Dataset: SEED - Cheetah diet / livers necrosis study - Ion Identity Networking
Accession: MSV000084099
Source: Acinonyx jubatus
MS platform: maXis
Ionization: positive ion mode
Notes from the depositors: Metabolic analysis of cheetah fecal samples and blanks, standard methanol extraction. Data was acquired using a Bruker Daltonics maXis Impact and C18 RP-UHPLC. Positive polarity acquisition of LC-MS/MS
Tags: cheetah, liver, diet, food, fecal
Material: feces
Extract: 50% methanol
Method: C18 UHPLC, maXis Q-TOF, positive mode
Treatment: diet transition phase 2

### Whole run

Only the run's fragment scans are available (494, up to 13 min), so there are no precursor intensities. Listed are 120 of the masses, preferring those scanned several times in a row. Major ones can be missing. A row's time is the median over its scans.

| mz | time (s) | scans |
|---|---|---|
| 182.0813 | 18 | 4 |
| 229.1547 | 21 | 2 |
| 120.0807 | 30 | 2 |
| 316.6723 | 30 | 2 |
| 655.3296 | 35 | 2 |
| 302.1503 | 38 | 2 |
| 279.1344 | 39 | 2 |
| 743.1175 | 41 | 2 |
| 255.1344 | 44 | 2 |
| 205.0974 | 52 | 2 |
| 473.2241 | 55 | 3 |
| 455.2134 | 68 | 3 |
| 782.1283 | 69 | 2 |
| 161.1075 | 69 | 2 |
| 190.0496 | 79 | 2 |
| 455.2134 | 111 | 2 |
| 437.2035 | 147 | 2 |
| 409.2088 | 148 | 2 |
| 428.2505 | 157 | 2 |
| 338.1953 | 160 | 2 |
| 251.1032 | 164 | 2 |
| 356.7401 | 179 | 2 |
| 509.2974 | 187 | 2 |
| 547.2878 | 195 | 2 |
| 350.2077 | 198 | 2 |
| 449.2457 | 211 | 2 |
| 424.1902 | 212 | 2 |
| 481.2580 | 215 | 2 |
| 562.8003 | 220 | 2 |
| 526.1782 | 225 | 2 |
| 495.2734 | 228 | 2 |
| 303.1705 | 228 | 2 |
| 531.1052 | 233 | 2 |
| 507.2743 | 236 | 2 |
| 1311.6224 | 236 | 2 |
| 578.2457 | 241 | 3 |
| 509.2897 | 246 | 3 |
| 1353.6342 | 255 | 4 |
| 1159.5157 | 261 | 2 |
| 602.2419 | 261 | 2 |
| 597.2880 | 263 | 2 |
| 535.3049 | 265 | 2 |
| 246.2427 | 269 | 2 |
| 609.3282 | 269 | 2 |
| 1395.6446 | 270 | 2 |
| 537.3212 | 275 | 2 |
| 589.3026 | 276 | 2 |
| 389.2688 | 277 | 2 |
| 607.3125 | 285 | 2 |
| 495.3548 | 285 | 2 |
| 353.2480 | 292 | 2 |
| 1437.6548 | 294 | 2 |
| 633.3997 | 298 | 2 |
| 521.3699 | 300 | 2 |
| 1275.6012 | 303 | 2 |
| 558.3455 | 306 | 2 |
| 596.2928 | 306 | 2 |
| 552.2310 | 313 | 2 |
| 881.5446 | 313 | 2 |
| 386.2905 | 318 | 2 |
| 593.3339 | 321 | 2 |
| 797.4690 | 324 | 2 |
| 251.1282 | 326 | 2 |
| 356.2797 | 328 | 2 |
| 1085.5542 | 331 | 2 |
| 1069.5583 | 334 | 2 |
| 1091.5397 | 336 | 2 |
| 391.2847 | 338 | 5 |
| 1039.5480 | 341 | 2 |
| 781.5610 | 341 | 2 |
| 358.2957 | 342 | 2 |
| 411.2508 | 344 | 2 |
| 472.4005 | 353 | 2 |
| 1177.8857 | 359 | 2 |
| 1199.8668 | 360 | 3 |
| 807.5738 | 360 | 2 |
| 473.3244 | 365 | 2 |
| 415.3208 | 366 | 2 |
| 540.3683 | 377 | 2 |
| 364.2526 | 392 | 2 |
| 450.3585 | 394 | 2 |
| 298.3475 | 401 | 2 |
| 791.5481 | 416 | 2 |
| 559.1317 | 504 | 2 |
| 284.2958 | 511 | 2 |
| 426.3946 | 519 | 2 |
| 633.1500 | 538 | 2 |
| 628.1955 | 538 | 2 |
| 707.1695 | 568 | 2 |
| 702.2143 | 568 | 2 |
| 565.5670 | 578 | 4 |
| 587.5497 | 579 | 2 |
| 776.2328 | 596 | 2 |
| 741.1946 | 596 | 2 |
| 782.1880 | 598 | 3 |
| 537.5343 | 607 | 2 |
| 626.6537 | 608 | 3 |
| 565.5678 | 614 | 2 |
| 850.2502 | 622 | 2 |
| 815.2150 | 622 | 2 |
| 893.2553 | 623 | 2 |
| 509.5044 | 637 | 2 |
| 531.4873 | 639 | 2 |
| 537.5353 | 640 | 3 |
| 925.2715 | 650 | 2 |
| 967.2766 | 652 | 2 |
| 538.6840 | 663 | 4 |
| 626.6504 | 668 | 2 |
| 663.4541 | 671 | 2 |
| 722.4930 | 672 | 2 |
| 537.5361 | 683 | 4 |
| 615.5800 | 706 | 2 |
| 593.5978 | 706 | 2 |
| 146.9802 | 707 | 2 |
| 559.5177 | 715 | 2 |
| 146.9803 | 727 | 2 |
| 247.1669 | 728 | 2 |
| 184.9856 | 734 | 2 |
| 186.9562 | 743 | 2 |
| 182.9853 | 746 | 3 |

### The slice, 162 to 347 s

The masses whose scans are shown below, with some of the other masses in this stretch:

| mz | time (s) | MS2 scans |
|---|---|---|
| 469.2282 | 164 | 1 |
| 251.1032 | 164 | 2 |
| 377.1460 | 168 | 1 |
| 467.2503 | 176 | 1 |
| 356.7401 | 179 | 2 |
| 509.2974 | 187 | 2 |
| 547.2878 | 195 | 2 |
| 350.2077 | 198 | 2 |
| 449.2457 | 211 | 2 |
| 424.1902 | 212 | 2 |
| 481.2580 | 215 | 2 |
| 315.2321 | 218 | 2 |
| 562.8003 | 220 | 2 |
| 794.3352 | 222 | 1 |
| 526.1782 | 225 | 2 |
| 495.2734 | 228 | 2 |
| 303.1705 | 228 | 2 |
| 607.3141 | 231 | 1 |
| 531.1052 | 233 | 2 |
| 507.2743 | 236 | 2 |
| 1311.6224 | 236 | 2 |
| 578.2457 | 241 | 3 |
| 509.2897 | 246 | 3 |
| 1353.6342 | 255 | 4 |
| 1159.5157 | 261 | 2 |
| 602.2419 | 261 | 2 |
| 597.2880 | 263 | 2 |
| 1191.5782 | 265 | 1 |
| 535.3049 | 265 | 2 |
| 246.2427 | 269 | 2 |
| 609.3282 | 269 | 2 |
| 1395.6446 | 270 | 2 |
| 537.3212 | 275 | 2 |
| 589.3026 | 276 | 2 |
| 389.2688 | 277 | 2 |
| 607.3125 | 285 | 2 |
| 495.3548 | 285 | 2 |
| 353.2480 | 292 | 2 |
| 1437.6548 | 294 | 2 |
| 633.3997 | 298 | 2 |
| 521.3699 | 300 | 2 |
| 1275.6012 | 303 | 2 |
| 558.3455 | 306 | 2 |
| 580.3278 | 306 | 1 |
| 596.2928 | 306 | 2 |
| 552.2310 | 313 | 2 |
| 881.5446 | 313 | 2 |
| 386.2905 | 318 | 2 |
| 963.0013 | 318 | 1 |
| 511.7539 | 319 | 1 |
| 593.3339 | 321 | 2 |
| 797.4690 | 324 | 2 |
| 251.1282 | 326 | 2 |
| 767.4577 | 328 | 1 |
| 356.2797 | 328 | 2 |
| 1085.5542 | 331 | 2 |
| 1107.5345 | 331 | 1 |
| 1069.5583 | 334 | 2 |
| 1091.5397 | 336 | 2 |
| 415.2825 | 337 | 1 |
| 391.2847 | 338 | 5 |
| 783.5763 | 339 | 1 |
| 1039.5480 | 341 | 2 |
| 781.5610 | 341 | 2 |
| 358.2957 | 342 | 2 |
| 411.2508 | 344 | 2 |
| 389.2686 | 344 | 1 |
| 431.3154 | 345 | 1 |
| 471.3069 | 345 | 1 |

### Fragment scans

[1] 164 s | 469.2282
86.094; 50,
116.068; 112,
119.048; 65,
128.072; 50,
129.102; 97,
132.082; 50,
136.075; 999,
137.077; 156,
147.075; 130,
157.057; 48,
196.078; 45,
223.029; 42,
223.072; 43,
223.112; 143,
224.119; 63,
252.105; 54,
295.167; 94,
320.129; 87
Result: C21H33N4O8+; most likely C21H32N4O8 as [M+H]+. No structure assigned. Estimated probability 0.84. Likely class: Polypeptides. This scan alone may not settle the call.
Fragment ions: 119.048 = C8H7O+ | 129.102 = C6H13N2O+ | 132.082 = C9H10N+ | 136.075 = C8H10NO+ | 223.072 = C10H11N2O4+ | 223.112 = C16H15O+ | 224.119 = C14H14N3+

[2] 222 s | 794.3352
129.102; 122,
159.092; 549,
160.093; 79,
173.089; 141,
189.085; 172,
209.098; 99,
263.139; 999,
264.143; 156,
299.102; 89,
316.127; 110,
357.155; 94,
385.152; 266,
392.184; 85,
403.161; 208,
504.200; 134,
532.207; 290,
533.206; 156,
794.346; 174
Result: By mass alone: 159.092 C10H11N2+, 129.102 C6H13N2O+. Often a marker: 159.092 (tryptophan immonium); isomers are possible. Formula: undetermined. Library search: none.

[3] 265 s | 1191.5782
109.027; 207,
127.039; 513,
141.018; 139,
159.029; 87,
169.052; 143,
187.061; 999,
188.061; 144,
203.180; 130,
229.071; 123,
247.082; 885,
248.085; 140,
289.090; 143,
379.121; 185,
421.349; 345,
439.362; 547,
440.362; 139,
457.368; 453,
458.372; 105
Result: Composition C57H91O26+; not identified further. This scan alone may not settle the call. Estimated probability 0.94.
Fragment ions: 109.027 = C6H5O2+ | 127.039 = C6H7O3+ | 141.018 = C6H5O4+ | 159.029 = C6H7O5+ | 187.061 = C8H11O5+ | 203.180 = C15H23+ | 229.071 = C10H13O6+ | 247.082 = C10H15O7+ | 457.368 = C30H49O3+

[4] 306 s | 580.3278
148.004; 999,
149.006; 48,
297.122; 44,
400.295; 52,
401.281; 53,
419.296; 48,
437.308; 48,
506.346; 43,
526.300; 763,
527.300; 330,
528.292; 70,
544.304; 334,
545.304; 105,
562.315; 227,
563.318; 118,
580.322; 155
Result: C29H51NNaO7S+; most likely C29H51NO7S as [M+Na]+. No structure assigned.

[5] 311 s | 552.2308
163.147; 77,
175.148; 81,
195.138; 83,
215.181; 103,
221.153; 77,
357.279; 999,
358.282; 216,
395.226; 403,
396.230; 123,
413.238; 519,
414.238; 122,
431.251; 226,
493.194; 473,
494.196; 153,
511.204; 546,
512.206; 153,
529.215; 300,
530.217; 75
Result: Formula: undetermined. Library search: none.

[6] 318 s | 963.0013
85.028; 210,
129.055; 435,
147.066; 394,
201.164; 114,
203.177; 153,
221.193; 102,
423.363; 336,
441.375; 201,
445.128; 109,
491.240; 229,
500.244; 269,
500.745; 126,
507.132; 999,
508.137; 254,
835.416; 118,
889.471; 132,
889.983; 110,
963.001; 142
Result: By mass alone: 129.055 C6H9O3+, 85.028 C4H5O2+. Formula: undetermined. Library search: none.

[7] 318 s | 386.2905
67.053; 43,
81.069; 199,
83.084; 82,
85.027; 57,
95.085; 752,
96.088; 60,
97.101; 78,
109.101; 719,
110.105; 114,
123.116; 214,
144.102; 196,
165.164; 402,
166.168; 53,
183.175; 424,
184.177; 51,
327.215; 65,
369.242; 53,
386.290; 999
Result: C21H40NO5+; most likely C21H39NO5 as [M+H]+. No structure assigned. Estimated probability 0.84.
Fragment ions: 85.027 = C4H5O2+ | 95.085 = C7H11+ | 97.101 = C7H13+ | 109.101 = C8H13+ | 123.116 = C9H15+ | 144.102 = C7H14NO2+ | 165.164 = C12H21+ | 183.175 = C12H23O+ | 327.215 = C18H31O5+ (loss of C3H9N) | 386.290 = C21H40NO5+ precursor

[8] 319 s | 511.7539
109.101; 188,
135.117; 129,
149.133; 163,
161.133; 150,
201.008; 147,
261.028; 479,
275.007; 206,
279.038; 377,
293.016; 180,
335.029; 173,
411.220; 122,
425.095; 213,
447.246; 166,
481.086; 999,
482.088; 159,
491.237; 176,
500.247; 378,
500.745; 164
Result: By mass alone: 149.133 C11H17+, 135.117 C10H15+, 109.101 C8H13+. Formula: undetermined. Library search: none.

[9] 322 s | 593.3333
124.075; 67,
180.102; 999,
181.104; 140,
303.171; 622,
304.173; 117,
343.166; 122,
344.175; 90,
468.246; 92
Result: [M+H]+ of C33H44N4O6; best candidate, uncertain: Urobilinogen, CCC1=C(C)C(Cc2[nH]c(Cc3[nH]c(CC4NC(=O)C(C)=C4CC)c(C)c3CCC(=O)O)c(CCC(=O)O)c2C)NC1=O. Estimated probability 0.69. Likely class: Tetrapyrroles and derivatives.
Fragment ions: 180.102 = C10H14NO2+ | 303.171 = C17H23N2O3+ | 343.166 = C19H23N2O4+ | 344.175 = C22H22N3O+
Candidates for C33H44N4O6 [M+H]+, with the chance of each: 0.69 Urobilinogen, CCC1=C(C)C(Cc2[nH]c(Cc3[nH]c(CC4NC(=O)C(C)=C4CC)c(C)c3CCC(=O)O)c(CCC(=O)O)c2C)NC1=O | 0.06 CCC1=C(C)C(Cc2[nH]c(Cc3[nH]c(CC4NC(=O)C(CC)=C4C)c(C)c3CCC(=O)O)c(CCC(=O)O)c2C)NC1=O | 0.25 something else

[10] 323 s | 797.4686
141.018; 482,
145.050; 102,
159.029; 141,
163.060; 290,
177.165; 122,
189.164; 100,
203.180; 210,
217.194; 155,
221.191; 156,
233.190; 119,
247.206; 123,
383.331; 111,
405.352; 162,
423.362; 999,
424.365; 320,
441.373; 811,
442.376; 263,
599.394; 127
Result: Tentatively Soyasaponin III, CC1(C)CC(O)C2(C)CCC3(C)C(=CCC4C5(C)CCC(OC6OC(C(=O)O)C(O)C(O)C6OC6OC(CO)C(O)C(O)C6O)C(C)(CO)C5CCC43C)C2C1 or a related isomer (C42H68O14, [M+H]+). Estimated probability 0.69.
Fragment ions: 141.018 = C6H5O4+ | 145.050 = C6H9O4+ | 159.029 = C6H7O5+ | 163.060 = C6H11O5+ | 189.164 = C14H21+ | 203.180 = C15H23+ | 221.191 = C15H25O+ | 233.190 = C16H25O+ | 247.206 = C17H27O+ | 383.331 = C27H43O+ | 405.352 = C30H45+ | 423.362 = C30H47O+ | 441.373 = C30H49O2+ | 599.394 = C36H55O7+ (loss of C6H14O7)

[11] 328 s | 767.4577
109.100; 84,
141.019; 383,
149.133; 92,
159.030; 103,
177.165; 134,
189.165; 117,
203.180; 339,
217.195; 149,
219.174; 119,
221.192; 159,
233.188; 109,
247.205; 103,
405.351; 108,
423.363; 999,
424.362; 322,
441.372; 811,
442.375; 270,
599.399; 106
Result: Likely Soyasaponin IV, CC1(C)CC(O)C2(C)CCC3(C)C(=CCC4C5(C)CCC(OC6OC(C(=O)O)C(O)C(O)C6OC6OCC(O)C(O)C6O)C(C)(CO)C5CCC43C)C2C1 or a close isomer (C41H66O13, [M+H]+). Estimated probability 0.84.
Fragment ions: 141.019 = C6H5O4+ | 149.133 = C11H17+ | 159.030 = C6H7O5+ | 189.165 = C14H21+ | 203.180 = C15H23+ | 217.195 = C16H25+ | 219.174 = C15H23O+ | 405.351 = C30H45+ | 423.363 = C30H47O+ | 441.372 = C30H49O2+ | 599.399 = C29H59O12+ (loss of C12H8O)
Candidates for C41H66O13 [M+H]+, with the chance of each: 0.31 Soyasaponin IV, CC1(C)CC(O)C2(C)CCC3(C)C(=CCC4C5(C)CCC(OC6OC(C(=O)O)C(O)C(O)C6OC6OCC(O)C(O)C6O)C(C)(CO)C5CCC43C)C2C1 | 0.05 CC1(C)CC(O)C2(C)CCC3(C)C(=CCC4C5(C)CCC(OC6OC(C(=O)O)C(O)C(O)C6OC6OC(CO)C(O)C6O)C(C)(CO)C5CCC43C)C2C1 | 0.64 something else

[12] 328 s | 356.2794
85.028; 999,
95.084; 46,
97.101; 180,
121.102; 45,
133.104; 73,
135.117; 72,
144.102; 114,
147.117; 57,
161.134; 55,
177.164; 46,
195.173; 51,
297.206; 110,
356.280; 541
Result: Lipid: CAR 13:1 (C20H37NO4, [M+H]+).
Fragment ions: 85.028 = C4H5O2+ | 97.101 = C7H13+ | 121.102 = C9H13+ | 135.117 = C10H15+ | 144.102 = C7H14NO2+ | 147.117 = C11H15+ | 177.164 = C13H21+ (loss of C7H17NO4) | 297.206 = C17H29O4+ (loss of C3H9N) | 356.280 = C20H38NO4+ precursor

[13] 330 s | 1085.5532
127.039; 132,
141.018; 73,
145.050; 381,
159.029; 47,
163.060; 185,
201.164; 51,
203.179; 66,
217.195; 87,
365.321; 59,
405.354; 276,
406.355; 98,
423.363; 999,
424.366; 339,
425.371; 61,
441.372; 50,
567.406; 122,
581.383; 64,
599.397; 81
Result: Likely CC1=C(O)C(=O)CC(OC2CC(C)(C)CC3C4=CCC5C6(C)CCC(OC7OC(C(=O)O)C(O)C(O)C7OC7OC(CO)C(O)C(O)C7OC7OC(CO)C(O)C(O)C7O)C(C)(CO)C6CCC5(C)C4(C)CCC23C)O1 or a close isomer (C54H84O22, [M+H]+). Estimated probability 0.70.
Fragment ions: 127.039 = C6H7O3+ | 141.018 = C6H5O4+ | 145.050 = C6H9O4+ | 159.029 = C6H7O5+ | 163.060 = C6H11O5+ | 201.164 = C15H21+ | 203.179 = C15H23+ | 217.195 = C16H25+ | 365.321 = C27H41+ | 423.363 = C30H47O+ | 441.372 = C30H49O2+ | 599.397 = C36H55O7+

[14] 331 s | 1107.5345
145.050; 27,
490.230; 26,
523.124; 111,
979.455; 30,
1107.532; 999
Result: Elutes with scan 13, and together they fit one molecule, C54H84O22, as [M+H]+ there and [M+Na]+ here. So this ion is probably C54H84NaO22+.

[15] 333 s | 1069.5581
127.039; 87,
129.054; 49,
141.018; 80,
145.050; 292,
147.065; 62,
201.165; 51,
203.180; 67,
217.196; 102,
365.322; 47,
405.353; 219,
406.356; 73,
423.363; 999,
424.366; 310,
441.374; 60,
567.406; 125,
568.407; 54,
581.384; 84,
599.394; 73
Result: Likely Soyasaponin bg, CC1=C(O)C(=O)CC(OC2CC(C)(C)CC3C4=CCC5C6(C)CCC(OC7OC(C(=O)O)C(O)C(O)C7OC7OC(CO)C(O)C(O)C7OC7OC(C)C(O)C(O)C7O)C(C)(CO)C6CCC5(C)C4(C)CCC23C)O1 or a close isomer (C54H84O21, [M+H]+). Estimated probability 0.72.
Fragment ions: 127.039 = C6H7O3+ | 129.054 = C6H9O3+ | 141.018 = C6H5O4+ | 145.050 = C6H9O4+ | 147.065 = C6H11O4+ | 201.165 = C15H21+ | 203.180 = C15H23+ | 217.196 = C16H25+ | 405.353 = C30H45+ | 423.363 = C30H47O+ | 441.374 = C30H49O2+ | 599.394 = C36H55O7+

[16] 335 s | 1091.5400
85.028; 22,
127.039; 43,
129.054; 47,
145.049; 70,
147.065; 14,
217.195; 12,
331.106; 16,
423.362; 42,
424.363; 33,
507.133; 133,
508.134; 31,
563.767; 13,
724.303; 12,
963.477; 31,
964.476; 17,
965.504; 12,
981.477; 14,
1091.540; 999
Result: Comes out with scan 15, and together they fit one molecule, C54H84O21, as [M+H]+ there and [M+Na]+ here. Likely Soyasaponin bg, CC1=C(O)C(=O)CC(OC2CC(C)(C)CC3C4=CCC5C6(C)CCC(OC7OC(C(=O)O)C(O)C(O)C7OC7OC(CO)C(O)C(O)C7OC7OC(C)C(O)C(O)C7O)C(C)(CO)C6CCC5(C)C4(C)CCC23C)O1 or a close isomer (C54H84O21, [M+Na]+). Estimated probability 0.77. Likely class: Prenol lipids.
Fragment ions: 85.028 = C4H5O2+ | 127.039 = C6H7O3+ | 129.054 = C6H9O3+ | 145.049 = C6H9O4+ | 147.065 = C6H11O4+ | 217.195 = C16H25+ | 423.362 = C30H47O+ | 1091.540 = C54H84NaO21+ precursor

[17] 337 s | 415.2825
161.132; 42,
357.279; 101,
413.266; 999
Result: Composition C24H40NaO4+; not identified further. Possibly formed in the source.

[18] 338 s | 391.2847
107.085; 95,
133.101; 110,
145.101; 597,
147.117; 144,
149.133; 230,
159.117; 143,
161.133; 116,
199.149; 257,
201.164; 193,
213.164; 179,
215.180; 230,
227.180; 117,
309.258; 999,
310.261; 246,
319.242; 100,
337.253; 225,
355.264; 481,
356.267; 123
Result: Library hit: 12-Ketolithocholic acid; C24H38O4; [M+H]+; CC(CCC(=O)O)C1CCC2C3CCC4CC(O)CCC4(C)C3CC(=O)C12C. Class: Lipids and lipid-like molecules > Steroids and steroid derivatives.
Fragment ions: 107.085 = C8H11+ | 133.101 = C10H13+ | 145.101 = C11H13+ | 147.117 = C11H15+ | 149.133 = C11H17+ | 159.117 = C12H15+ | 161.133 = C12H17+ | 199.149 = C15H19+ (loss of C9H20O4) | 201.164 = C15H21+ (loss of C9H18O4) | 213.164 = C16H21+ (loss of C8H18O4) | 215.180 = C16H23+ (loss of C8H16O4) | 227.180 = C17H23+ (loss of C7H16O4) | 309.258 = C23H33+ | 319.242 = C24H31+ | 337.253 = C24H33O+ (loss of 3 H2O) | 355.264 = C24H35O2+ (loss of 2 H2O)

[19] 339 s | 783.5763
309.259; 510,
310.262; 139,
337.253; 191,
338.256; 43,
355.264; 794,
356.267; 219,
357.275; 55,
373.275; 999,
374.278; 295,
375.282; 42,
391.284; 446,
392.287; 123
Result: Tentatively CC(CCC(=O)O)C1CCC2C3C(O)CC4CC(OC(=O)CCC(C)C5CCC6C7C(O)CC8CC(O)CCC8(C)C7CC(O)C56C)CCC4(C)C3CCC12C or a related isomer (C48H78O8, [M+H]+). This scan alone may not settle the call. Estimated probability 0.50.
Fragment ions: 309.259 = C23H33+ | 337.253 = C24H33O+ | 355.264 = C24H35O2+ | 373.275 = C24H37O3+ | 391.284 = C24H39O4+
Candidates for C48H78O8 [M+H]+, with the chance of each: 0.27 CC(CCC(=O)O)C1CCC2C3C(O)CC4CC(OC(=O)CCC(C)C5CCC6C7C(O)CC8CC(O)CCC8(C)C7CC(O)C56C)CCC4(C)C3CCC12C | 0.07 CC(CCC(=O)OC1CCC2(C)C(C1)CC(O)C1C2CC(O)C2(C)C(C(C)CCC(=O)O)CCC12)C1CCC2C3CCC4CC(O)CCC4(C)C3CC(O)C12C | 0.05 CC(CCC(=O)OC1CCC2(C)C(C1)CC(O)C1C2CC(O)C2(C)C(C(C)CCC(=O)O)CCC12)C1CCC2C3C(O)CC4CC(O)CCC4(C)C3CCC12C | 0.61 something else

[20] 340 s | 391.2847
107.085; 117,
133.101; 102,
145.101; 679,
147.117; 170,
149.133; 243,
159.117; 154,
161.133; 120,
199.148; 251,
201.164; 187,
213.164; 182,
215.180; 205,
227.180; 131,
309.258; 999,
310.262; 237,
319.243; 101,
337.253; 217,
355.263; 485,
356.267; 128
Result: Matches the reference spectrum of 12-Ketolithocholic acid. Formula C24H38O4, ion [M+H]+, structure CC(CCC(=O)O)C1CCC2C3CCC4CC(O)CCC4(C)C3CC(=O)C12C. Class: Lipids and lipid-like molecules > Steroids and steroid derivatives.
Fragment ions: 107.085 = C8H11+ | 133.101 = C10H13+ | 145.101 = C11H13+ | 147.117 = C11H15+ | 149.133 = C11H17+ | 159.117 = C12H15+ | 161.133 = C12H17+ | 199.148 = C15H19+ (loss of C9H20O4) | 201.164 = C15H21+ (loss of C9H18O4) | 213.164 = C16H21+ (loss of C8H18O4) | 215.180 = C16H23+ (loss of C8H16O4) | 227.180 = C17H23+ (loss of C7H16O4) | 309.258 = C23H33+ | 319.243 = C24H31+ | 337.253 = C24H33O+ (loss of 3 H2O) | 355.263 = C24H35O2+ (loss of 2 H2O)

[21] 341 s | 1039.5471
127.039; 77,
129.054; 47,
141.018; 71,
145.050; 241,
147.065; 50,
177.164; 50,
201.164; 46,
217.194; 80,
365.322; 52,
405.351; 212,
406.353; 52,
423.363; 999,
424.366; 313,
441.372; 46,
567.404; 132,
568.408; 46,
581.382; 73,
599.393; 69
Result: Likely 3-Rha(1-2)Ara(1-2)GluA-22-DDMP Soyasaponenol B (NMR), CC1=C(O)C(=O)CC(OC2CC(C)(C)CC3C4=CCC5C6(C)CCC(OC7OC(C(=O)O)C(O)C(O)C7OC7OCC(O)C(O)C7OC7OC(C)C(O)C(O)C7O)C(C)(CO)C6CCC5(C)C4(C)CCC23C)O1 or a close isomer (C53H82O20, [M+H]+). Estimated probability 0.80. Likely class: Organooxygen compounds.
Fragment ions: 127.039 = C6H7O3+ | 141.018 = C6H5O4+ | 145.050 = C6H9O4+ | 147.065 = C6H11O4+ | 177.164 = C13H21+ | 201.164 = C15H21+ | 217.194 = C16H25+ | 405.351 = C30H45+ | 423.363 = C30H47O+ | 441.372 = C30H49O2+ | 581.382 = C36H53O6+ | 599.393 = C36H55O7+

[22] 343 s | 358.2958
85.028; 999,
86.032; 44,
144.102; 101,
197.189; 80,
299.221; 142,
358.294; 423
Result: Level 3: CAR 13:0 | C20H39NO4 | [M+H]+.
Fragment ions: 85.028 = C4H5O2+ | 144.102 = C7H14NO2+ | 197.189 = C13H25O+ (loss of C7H15NO3) | 299.221 = C17H31O4+ (loss of C3H9N) | 358.294 = C20H40NO4+ precursor

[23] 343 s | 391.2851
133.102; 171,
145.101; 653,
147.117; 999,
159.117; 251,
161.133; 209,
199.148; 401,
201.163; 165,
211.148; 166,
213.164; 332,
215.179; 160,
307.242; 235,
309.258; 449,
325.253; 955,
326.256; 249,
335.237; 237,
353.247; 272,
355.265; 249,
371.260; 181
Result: Formula C24H38O4, ion [M+H]+. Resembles 12-Ketolithocholic acid (C1CC2C3CCC4CC(O)CCC4(C)C3CC(=O)C2(C)C1C(C)CCC(=O)O) but not peak for peak; possibly an isomer.
Fragment ions: 133.102 = C10H13+ | 145.101 = C11H13+ | 147.117 = C11H15+ | 159.117 = C12H15+ | 161.133 = C12H17+ | 199.148 = C15H19+ (loss of C9H20O4) | 201.163 = C15H21+ (loss of C9H18O4) | 211.148 = C16H19+ | 213.164 = C16H21+ (loss of C8H18O4) | 215.179 = C16H23+ (loss of C8H16O4) | 309.258 = C23H33+

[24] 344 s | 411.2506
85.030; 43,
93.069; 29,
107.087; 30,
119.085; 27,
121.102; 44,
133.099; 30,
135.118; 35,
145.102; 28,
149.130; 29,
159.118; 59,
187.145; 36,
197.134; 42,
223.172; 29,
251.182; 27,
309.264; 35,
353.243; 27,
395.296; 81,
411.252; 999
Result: C24H36NaO4+; most likely C24H36O4 as [M+Na]+. No structure assigned.

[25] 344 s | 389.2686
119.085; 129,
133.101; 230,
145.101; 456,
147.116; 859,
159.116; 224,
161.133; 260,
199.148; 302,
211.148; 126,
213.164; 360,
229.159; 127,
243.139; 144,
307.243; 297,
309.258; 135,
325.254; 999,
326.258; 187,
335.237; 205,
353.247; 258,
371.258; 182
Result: Comes out with scan 24, and the two masses fit one molecule, C24H36O4, as [M+Na]+ there and [M+H]+ here. The ion is then C24H37O4+.
Fragment ions: 119.085 = C9H11+ | 133.101 = C10H13+ | 145.101 = C11H13+ | 147.116 = C11H15+ | 159.116 = C12H15+ | 161.133 = C12H17+ | 199.148 = C15H19+ (loss of C9H18O4) | 211.148 = C16H19+ (loss of C8H18O4) | 213.164 = C16H21+ (loss of C8H16O4) | 229.159 = C16H21O+ (loss of C8H16O3) | 243.139 = C16H19O2+ (loss of C8H18O2) | 309.258 = C23H33+ (loss of CH4O4) | 335.237 = C24H31O+ (loss of 3 H2O) | 353.247 = C24H33O2+ (loss of 2 H2O) | 371.258 = C24H35O3+ (loss of H2O)

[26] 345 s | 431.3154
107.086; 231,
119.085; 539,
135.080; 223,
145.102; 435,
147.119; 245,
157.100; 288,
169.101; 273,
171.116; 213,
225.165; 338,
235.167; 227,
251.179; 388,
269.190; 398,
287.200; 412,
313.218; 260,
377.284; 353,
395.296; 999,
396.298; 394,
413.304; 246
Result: Composition C27H43O4+; not identified further. Estimated probability 1.00.
Fragment ions: 107.086 = C8H11+ | 119.085 = C9H11+ | 135.080 = C9H11O+ | 145.102 = C11H13+ | 157.100 = C12H13+ | 169.101 = C13H13+ | 225.165 = C17H21+ | 269.190 = C19H25O+ (loss of C8H18O3) | 287.200 = C19H27O2+ (loss of C8H16O2) | 377.284 = C27H37O+ (loss of 3 H2O) | 413.304 = C27H41O3+ (loss of H2O)
Candidates, with the chance of each: 0.13 CC(CCCC(C)C1CCC2C3C(O)CC4CC(O)C(O)CC4(C)C3CC(O)C12C)C(=O)O as [M+H-2H2O]+ | 0.05 CC1=C(CCC(C)CO)OC2CC3C4CCC5CC(O)CCC5(C)C4CC(=O)C3(C)C12 as [M+H]+ | 0.82 something else

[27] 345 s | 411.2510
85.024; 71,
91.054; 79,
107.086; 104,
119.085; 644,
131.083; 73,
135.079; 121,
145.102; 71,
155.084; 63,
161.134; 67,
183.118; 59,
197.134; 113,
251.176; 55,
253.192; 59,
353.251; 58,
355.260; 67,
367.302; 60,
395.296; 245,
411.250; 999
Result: C24H36NaO4+; most likely C24H36O4 as [M+Na]+. No structure assigned. Estimated probability 0.90. Likely class: Steroids and steroid derivatives.
Fragment ions: 91.054 = C7H7+ | 107.086 = C8H11+ | 119.085 = C9H11+ | 145.102 = C11H13+ | 183.118 = C14H15+ | 355.260 = C22H36NaO2+ (loss of C2O2) | 411.250 = C24H36NaO4+ precursor
Candidates for C24H36O4 [M+Na]+, with the chance of each: 0.45 3,12-Diketocholanic acid, CC(CCC(=O)O)C1CCC2C3CCC4CC(=O)CCC4(C)C3CC(=O)C12C | 0.23 7alpha-hydroxy-3-oxochol-4-en-24-oate, CC(CCC(=O)O)C1CCC2C3C(O)CC4=CC(=O)CCC4(C)C3CCC12C | 0.08 3,6-Diketocholanic acid, CC(CCC(=O)O)C1CCC2C3CC(=O)C4CC(=O)CCC4(C)C3CCC12C | 0.24 something else

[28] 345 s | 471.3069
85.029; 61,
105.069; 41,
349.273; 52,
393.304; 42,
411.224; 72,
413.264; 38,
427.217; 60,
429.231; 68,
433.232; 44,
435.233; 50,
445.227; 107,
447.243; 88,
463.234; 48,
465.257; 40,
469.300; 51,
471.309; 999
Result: Tentative composition C27H44NaO5+. Another ion of the same compound would help confirm this.

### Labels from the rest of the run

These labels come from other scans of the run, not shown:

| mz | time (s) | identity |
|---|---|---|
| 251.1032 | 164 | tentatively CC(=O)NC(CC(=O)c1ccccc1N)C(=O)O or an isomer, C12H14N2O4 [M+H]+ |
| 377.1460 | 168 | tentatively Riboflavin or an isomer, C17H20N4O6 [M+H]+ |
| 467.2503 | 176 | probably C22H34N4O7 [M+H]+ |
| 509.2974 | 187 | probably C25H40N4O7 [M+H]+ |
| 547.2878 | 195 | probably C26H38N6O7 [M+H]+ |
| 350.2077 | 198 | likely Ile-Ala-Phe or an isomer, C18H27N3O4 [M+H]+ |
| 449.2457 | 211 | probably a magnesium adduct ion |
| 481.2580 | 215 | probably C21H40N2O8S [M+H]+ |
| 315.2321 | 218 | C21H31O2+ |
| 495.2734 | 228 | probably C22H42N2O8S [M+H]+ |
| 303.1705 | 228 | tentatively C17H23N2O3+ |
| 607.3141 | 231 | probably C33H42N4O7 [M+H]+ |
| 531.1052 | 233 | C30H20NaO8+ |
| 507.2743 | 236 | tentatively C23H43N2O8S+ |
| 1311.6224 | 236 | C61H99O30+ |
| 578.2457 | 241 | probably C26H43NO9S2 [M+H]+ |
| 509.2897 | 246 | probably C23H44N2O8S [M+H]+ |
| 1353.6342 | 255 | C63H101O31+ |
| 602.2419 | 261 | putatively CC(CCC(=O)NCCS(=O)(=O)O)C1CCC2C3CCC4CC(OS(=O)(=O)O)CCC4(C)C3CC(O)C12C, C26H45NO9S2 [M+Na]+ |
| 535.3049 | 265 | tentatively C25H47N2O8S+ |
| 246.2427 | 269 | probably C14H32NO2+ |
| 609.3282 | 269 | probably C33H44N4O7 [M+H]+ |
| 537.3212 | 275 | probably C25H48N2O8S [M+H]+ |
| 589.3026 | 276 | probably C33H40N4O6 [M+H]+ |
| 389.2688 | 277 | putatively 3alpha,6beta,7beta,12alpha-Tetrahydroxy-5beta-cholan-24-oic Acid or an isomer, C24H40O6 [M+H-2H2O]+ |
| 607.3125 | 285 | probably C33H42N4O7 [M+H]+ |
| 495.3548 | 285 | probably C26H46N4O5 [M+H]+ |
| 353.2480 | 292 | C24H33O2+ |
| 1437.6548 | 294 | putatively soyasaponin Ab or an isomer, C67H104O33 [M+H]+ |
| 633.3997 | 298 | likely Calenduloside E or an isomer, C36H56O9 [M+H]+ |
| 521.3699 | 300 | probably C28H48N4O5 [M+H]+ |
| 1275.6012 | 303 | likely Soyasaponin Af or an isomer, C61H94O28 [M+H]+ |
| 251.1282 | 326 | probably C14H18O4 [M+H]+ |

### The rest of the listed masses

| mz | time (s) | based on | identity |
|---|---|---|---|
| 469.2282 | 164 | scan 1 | probably C21H32N4O8 [M+H]+ |
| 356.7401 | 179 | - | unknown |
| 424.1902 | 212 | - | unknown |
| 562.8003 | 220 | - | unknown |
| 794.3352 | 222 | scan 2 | unknown |
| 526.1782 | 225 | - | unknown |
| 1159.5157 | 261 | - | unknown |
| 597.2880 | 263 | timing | probably [M+NH4]+ of the molecule that gives 602.2419 (C26H45NO9S2) |
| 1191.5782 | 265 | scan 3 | probably C57H91O26+ |
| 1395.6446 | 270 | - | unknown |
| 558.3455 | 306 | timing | probably [M+H]+ of the molecule that gives 580.3278 (C29H51NO7S) |
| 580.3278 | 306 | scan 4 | probably C29H51NO7S [M+Na]+ |
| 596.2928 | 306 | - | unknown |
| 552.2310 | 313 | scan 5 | unknown |
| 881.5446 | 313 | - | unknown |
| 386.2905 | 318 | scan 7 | probably C21H39NO5 [M+H]+ |
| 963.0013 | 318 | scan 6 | unknown |
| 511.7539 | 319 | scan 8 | unknown |
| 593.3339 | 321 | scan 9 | tentatively Urobilinogen, C33H44N4O6 [M+H]+ |
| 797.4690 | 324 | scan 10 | tentatively Soyasaponin III or an isomer, C42H68O14 [M+H]+ |
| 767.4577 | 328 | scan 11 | likely Soyasaponin IV or an isomer, C41H66O13 [M+H]+ |
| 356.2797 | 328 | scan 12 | CAR 13:1, C20H37NO4 [M+H]+ |
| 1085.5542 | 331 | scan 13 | likely CC1=C(O)C(=O)CC(OC2CC(C)(C)CC3C4=CCC5C6(C)CCC(OC7OC(C(=O)O)C(O)C(O)C7OC7OC(CO)C(O)C(O)C7OC7OC(CO)C(O)C(O)C7O)C(C)(CO)C6CCC5(C)C4(C)CCC23C)O1 or an isomer, C54H84O22 [M+H]+ |
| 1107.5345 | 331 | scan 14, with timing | probably [M+Na]+ of the molecule that gives 1085.5542 (C54H84O22) |
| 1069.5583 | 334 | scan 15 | likely Soyasaponin bg or an isomer, C54H84O21 [M+H]+ |
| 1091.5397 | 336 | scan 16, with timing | probably [M+Na]+ of the molecule that gives 1069.5583 (likely Soyasaponin bg or an isomer) |
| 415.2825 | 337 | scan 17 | probably C24H40NaO4+ |
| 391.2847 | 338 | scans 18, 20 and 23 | putatively 12-Ketolithocholic acid, C24H38O4 [M+H]+ |
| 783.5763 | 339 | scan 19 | tentatively CC(CCC(=O)O)C1CCC2C3C(O)CC4CC(OC(=O)CCC(C)C5CCC6C7C(O)CC8CC(O)CCC8(C)C7CC(O)C56C)CCC4(C)C3CCC12C or an isomer, C48H78O8 [M+H]+ |
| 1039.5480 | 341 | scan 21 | likely 3-Rha(1-2)Ara(1-2)GluA-22-DDMP Soyasaponenol B (NMR) or an isomer, C53H82O20 [M+H]+ |
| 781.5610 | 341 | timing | probably [2M+H]+ of the molecule that gives 391.2847 (putatively 12-Ketolithocholic acid) |
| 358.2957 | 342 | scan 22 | CAR 13:0, C20H39NO4 [M+H]+ |
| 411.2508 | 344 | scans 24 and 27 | probably C24H36O4 [M+Na]+ |
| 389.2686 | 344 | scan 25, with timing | probably [M+H]+ of the molecule that gives 411.2508 (C24H36O4) |
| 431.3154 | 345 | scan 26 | C27H43O4+ |
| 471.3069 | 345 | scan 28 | tentatively C27H44NaO5+ |

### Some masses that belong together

- At 261 s, 2 masses probably come from one molecule, putatively CC(CCC(=O)NCCS(=O)(=O)O)C1CCC2C3CCC4CC(OS(=O)(=O)O)CCC4(C)C3CC(O)C12C (C26H45NO9S2): 602.2419 [M+Na]+ and 597.2880 [M+NH4]+.
- At 306 s, 2 masses probably come from one molecule, C29H51NO7S: 580.3278 [M+Na]+ and 558.3455 [M+H]+.
- At 331 s, 2 masses probably come from one molecule, likely CC1=C(O)C(=O)CC(OC2CC(C)(C)CC3C4=CCC5C6(C)CCC(OC7OC(C(=O)O)C(O)C(O)C7OC7OC(CO)C(O)C(O)C7OC7OC(CO)C(O)C(O)C7O)C(C)(CO)C6CCC5(C)C4(C)CCC23C)O1 or an isomer (C54H84O22): 1085.5542 [M+H]+ and 1107.5345 [M+Na]+.
- At 334 s, 2 masses probably come from one molecule, likely Soyasaponin bg or an isomer (C54H84O21): 1069.5583 [M+H]+ and 1091.5397 [M+Na]+.
- At 338 s, 2 masses probably come from one molecule, putatively 12-Ketolithocholic acid (C24H38O4): 391.2847 [M+H]+ and 781.5610 [2M+H]+.
- At 344 s, 2 masses probably come from one molecule, C24H36O4: 411.2508 [M+Na]+ and 389.2686 [M+H]+.